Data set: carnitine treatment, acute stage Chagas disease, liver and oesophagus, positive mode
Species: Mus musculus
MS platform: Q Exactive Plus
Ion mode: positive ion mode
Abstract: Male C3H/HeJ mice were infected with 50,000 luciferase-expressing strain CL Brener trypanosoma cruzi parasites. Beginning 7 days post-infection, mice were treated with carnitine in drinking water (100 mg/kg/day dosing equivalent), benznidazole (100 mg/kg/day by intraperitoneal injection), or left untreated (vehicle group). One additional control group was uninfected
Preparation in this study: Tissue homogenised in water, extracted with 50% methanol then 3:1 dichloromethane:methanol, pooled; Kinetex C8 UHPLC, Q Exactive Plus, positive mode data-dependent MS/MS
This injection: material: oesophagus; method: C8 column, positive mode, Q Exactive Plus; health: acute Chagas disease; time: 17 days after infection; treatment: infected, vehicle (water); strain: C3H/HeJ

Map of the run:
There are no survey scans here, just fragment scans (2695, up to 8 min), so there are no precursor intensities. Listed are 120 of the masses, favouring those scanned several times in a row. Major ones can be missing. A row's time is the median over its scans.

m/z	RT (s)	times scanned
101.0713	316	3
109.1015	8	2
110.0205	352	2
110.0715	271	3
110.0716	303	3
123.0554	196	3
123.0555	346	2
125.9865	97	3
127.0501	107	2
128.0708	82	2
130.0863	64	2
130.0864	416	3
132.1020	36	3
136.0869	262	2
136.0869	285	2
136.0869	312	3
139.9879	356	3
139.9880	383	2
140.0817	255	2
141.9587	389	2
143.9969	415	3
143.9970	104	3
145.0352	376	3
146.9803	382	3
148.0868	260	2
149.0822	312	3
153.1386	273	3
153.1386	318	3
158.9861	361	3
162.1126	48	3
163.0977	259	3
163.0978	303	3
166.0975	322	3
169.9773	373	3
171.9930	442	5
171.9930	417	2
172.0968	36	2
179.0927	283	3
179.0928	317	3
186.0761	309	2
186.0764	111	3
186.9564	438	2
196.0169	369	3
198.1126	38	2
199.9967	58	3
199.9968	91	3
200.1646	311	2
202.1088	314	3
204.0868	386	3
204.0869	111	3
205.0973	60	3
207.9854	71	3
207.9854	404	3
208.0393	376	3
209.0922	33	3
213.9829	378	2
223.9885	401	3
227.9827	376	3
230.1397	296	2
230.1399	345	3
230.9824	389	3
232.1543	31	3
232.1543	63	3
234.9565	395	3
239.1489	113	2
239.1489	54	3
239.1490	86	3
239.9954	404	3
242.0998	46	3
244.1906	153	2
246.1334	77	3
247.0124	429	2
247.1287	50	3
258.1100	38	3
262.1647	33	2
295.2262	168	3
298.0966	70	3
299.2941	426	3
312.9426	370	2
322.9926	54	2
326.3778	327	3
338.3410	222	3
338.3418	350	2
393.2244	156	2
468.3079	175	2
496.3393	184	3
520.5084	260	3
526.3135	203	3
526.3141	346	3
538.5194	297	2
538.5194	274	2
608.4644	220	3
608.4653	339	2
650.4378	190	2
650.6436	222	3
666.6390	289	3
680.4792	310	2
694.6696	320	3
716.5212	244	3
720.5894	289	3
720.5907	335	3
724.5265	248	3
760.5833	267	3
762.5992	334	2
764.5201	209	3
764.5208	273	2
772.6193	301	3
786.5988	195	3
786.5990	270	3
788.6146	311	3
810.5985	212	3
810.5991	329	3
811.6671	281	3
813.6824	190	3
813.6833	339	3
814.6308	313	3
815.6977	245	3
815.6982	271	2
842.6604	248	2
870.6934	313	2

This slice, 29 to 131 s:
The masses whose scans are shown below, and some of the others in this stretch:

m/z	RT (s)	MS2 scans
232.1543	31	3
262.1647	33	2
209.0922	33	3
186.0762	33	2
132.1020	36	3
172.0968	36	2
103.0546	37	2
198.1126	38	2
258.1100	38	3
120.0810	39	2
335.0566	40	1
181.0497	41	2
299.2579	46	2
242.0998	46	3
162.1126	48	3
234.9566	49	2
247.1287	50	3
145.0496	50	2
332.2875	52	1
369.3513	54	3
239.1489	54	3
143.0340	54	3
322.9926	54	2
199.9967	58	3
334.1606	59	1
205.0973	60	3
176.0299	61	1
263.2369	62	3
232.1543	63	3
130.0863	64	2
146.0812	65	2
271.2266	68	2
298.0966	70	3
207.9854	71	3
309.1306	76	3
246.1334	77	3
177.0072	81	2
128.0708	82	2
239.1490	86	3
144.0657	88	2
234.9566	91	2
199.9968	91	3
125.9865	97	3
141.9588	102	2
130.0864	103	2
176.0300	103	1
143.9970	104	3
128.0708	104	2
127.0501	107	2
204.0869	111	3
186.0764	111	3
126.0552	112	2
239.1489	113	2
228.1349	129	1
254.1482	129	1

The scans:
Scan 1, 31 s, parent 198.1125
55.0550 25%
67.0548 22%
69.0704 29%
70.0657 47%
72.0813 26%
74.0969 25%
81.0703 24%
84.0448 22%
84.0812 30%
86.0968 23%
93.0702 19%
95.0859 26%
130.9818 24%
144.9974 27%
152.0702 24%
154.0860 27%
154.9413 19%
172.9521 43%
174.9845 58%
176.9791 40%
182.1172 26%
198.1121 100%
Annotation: Losses from the precursor: C2H6O to 152.0702, C5H7NO3 to 69.0704. Ion formula C10H16NO3+; adduct and structure open.
Ranked candidates for C10H12O3 [M+NH4]+: Coniferyl alcohol, COc1cc(C=CCO)ccc1O (0.11) | other (0.89)

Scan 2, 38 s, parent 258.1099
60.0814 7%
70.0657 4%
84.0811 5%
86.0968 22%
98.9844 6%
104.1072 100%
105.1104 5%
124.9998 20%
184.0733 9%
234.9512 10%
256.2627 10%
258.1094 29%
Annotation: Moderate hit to Glycero-3-phosphocholine, C[N+](C)(C)CCOP(=O)([O-])OCC(O)CO; C8H20NO6P as [M+H]+. The formula is firmer than the structure.

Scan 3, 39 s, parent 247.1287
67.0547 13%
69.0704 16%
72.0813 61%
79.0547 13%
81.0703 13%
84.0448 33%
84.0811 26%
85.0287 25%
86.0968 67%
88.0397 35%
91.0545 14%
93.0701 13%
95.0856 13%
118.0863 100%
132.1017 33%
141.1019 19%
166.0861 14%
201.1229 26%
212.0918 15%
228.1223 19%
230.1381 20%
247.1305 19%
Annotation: Ion C10H19N2O5+, likely [M+H]+ of C10H18N2O5; structure open.
Ranked candidates for C10H18N2O5 [M+H]+: gamma-glutamylvaline, CC(C)C(NC(=O)CCC(N)C(=O)O)C(=O)O (0.25) | H-glu-val-oh, CC(C)C(NC(=O)C(N)CCC(=O)O)C(=O)O (0.07) | Asp-Ile, CCC(C)C(NC(=O)C(N)CC(=O)O)C(=O)O (0.05) | 2-amino-5-[[(1S)-1-carboxybutyl]amino]-5-oxopentanoic acid, CCCC(NC(=O)CCC(N)C(=O)O)C(=O)O (0.04) | other (0.59)

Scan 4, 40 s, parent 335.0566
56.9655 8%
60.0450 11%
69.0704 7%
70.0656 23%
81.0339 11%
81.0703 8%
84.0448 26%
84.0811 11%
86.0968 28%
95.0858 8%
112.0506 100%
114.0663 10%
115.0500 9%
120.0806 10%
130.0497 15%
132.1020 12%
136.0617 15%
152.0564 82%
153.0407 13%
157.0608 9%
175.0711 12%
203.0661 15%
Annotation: Small ions: 130.0497 C5H8NO3+, 112.0506 C4H6N3O+, 86.0968 C5H12N+, 84.0448 C4H6NO+, 70.0656 C4H8N+.

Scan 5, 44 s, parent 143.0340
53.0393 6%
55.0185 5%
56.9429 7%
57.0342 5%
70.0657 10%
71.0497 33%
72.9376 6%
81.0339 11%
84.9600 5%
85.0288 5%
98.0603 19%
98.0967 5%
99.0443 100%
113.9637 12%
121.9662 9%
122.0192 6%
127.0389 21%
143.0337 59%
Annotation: Ion formula C6H7O4+; adduct and structure open.

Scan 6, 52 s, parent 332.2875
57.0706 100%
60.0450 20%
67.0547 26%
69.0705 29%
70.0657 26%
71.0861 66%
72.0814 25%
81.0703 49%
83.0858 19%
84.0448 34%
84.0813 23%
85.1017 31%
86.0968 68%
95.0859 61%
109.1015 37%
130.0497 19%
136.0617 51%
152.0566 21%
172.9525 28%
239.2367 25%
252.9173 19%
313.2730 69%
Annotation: Small ions: 95.0859 C7H11+, 86.0968 C5H12N+, 81.0703 C6H9+, 71.0861 C5H11+, 57.0706 C4H9+.

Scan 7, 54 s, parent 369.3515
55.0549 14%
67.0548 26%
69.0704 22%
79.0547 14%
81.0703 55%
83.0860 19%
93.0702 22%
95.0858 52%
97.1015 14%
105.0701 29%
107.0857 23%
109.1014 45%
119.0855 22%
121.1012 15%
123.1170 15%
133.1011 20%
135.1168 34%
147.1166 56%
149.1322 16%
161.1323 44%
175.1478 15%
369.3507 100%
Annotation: Ion formula C27H45+; adduct and structure open.

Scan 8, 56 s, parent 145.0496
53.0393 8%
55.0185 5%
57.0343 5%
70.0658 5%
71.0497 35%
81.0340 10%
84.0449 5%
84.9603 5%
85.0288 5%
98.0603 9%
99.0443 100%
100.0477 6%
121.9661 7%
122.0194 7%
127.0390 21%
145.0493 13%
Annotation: Ion formula C6H9O4+; adduct and structure open.

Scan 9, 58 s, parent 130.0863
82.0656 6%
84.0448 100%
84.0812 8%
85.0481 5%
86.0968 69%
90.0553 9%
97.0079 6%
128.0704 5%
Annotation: Ion formula C6H12NO2+; adduct and structure open.

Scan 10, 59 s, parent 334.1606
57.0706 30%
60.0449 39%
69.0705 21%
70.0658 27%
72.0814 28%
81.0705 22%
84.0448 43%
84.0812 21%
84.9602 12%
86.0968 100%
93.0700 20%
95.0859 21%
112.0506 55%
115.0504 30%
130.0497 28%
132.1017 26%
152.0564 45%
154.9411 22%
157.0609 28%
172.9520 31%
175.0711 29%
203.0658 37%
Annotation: Fragments: 152.0564 C4H10NO5+, 112.0506 C4H6N3O+, 86.0968 C5H12N+. Ion C13H24N3O7+, likely [M+H]+ of C13H23N3O7; structure open.

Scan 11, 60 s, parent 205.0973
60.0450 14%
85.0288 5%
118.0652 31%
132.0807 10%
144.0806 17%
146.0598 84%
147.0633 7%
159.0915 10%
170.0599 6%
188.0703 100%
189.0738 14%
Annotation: Tryptophan, C11H12N2O2, [M+H]+, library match (level 2). SMILES NC(Cc1c[nH]c2ccccc12)C(=O)O Alternative with the same formula: O=C(O)CNCc1c[nH]c2ccccc12.

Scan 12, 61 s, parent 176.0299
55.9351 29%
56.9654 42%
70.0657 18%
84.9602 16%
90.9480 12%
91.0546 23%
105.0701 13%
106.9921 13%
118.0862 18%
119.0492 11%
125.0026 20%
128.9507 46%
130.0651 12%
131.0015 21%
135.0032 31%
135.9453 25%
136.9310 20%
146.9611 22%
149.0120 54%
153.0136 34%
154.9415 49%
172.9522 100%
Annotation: Not annotated.

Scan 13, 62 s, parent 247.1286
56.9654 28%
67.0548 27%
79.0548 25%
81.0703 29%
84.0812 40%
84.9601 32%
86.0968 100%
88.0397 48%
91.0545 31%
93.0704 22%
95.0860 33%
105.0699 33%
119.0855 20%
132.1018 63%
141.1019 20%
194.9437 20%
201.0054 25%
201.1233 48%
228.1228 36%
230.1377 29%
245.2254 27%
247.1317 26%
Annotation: Ion formula C10H19N2O5+; adduct and structure open.
Ranked candidates for C10H18N2O5 [M+H]+: aspartylleucine, CC(C)CC(NC(=O)C(N)CC(=O)O)C(=O)O (0.04) | Asp-Ile, CCC(C)C(NC(=O)C(N)CC(=O)O)C(=O)O (0.04) | Leu-Asp, CC(C)CC(N)C(=O)NC(CC(=O)O)C(=O)O (0.04) | beta-Aspartylleucine, CC(C)CC(NC(=O)CC(N)C(=O)O)C(=O)O (0.04) | other (0.84)

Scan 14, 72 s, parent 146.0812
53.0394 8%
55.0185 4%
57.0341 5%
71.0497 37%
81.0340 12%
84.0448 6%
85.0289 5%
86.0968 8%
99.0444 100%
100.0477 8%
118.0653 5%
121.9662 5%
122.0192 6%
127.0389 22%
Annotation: Ion formula C6H12NO3+; adduct and structure open.

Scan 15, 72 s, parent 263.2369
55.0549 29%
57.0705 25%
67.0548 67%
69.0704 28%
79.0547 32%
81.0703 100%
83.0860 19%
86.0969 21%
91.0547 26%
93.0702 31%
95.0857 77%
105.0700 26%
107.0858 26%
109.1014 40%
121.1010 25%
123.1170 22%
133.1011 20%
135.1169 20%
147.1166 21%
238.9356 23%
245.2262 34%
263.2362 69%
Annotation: Level 4: C18H31O+.

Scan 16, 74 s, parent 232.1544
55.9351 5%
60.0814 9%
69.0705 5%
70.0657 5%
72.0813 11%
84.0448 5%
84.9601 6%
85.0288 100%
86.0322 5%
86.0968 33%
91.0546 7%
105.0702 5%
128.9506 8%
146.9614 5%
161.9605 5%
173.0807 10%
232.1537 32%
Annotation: [M+H]+ of CAR 4:0, C11H21NO4 (rule-based lipid annotation).

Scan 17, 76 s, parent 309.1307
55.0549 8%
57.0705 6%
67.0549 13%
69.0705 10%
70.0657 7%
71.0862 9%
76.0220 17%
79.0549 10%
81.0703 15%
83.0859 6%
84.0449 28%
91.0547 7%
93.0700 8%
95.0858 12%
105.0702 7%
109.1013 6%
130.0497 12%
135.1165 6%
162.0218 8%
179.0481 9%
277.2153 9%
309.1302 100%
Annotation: Ion formula C12H17N6O4+; adduct and structure open. Another ion of the same compound would help confirm this.

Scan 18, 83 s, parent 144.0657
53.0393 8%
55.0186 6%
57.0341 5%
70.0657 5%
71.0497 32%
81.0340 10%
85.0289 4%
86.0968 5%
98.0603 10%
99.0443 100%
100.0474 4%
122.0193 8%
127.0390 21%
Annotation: Fragment formulas: 99.0443 C5H7O2+, 71.0497 C4H7O+. Ion formula C6H10NO3+; adduct and structure open.
Ranked candidates for C6H6O3 [M+NH4]+: 3-hydroxy-5-methylfuran-2-carbaldehyde, Cc1cc(O)c(C=O)o1 (0.08) | 2-methyl-5-methylenefuran-3,4-dione, C=C1OC(C)C(=O)C1=O (0.07) | other (0.85)

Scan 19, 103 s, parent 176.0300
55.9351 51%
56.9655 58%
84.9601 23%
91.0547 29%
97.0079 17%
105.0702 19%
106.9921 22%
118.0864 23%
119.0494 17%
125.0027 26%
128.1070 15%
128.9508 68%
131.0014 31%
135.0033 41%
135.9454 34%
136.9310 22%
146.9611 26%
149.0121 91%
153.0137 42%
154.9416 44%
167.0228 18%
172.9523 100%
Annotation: Not annotated.

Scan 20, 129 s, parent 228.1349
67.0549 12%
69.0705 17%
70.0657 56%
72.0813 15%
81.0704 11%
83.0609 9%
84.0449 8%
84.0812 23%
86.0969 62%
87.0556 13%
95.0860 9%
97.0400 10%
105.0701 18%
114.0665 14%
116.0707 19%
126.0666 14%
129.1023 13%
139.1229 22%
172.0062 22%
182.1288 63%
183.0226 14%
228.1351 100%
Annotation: Best ion formula, uncertain: C10H18N3O3+. This spectrum alone may not be enough to confirm it.

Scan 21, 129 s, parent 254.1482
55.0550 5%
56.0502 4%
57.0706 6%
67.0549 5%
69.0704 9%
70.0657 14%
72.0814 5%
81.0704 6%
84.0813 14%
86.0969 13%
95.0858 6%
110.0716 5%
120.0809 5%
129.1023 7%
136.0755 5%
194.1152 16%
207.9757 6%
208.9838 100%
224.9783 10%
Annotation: Small ions: 86.0969 C5H12N+, 84.0813 C5H10N+, 70.0657 C4H8N+, 69.0704 C5H9+, 57.0706 C4H9+.

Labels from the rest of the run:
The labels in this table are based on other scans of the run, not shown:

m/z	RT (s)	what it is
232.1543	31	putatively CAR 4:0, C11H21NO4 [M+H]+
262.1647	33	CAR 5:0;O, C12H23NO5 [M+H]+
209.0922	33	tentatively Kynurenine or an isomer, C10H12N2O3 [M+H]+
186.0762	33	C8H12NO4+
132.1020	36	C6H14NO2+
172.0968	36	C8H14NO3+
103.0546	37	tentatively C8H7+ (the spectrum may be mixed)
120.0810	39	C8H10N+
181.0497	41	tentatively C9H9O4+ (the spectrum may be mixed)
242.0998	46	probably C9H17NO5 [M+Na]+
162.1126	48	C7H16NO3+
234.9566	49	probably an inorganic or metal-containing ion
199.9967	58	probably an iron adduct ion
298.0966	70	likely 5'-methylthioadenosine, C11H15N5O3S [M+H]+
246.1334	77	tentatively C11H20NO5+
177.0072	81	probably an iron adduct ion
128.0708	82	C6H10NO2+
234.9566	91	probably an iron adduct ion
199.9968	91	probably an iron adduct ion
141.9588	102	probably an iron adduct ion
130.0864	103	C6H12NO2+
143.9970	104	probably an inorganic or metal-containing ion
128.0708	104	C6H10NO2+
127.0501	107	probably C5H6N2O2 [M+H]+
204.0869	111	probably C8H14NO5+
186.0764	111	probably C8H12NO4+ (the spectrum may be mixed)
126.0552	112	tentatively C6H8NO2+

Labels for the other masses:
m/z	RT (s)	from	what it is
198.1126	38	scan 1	C10H16NO3+
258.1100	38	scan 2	tentatively Glycero-3-phosphocholine or an isomer, C8H20NO6P [M+H]+
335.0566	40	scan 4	not assigned
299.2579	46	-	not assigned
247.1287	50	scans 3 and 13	probably C10H18N2O5 [M+H]+
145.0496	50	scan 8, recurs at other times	C6H9O4+ (perhaps background, or a peak's tail)
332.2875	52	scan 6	not assigned
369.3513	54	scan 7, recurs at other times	C27H45+ (perhaps background, or a peak's tail)
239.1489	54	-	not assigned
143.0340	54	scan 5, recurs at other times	C6H7O4+ (perhaps background, or a peak's tail)
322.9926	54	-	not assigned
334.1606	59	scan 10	probably C13H23N3O7 [M+H]+
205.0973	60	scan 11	putatively Tryptophan or an isomer, C11H12N2O2 [M+H]+
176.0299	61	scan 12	not assigned
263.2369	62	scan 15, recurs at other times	C18H31O+ (perhaps background, or a peak's tail)
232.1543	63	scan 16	CAR 4:0, C11H21NO4 [M+H]+
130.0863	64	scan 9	C6H12NO2+
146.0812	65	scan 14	C6H12NO3+
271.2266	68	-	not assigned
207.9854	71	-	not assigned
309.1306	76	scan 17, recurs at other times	probably C12H17N6O4+ (perhaps background, or a peak's tail)
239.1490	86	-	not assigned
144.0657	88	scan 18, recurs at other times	C6H10NO3+ (perhaps background, or a peak's tail)
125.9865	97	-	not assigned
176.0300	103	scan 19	not assigned
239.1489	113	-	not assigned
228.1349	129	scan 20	tentatively C10H18N3O3+
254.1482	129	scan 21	not assigned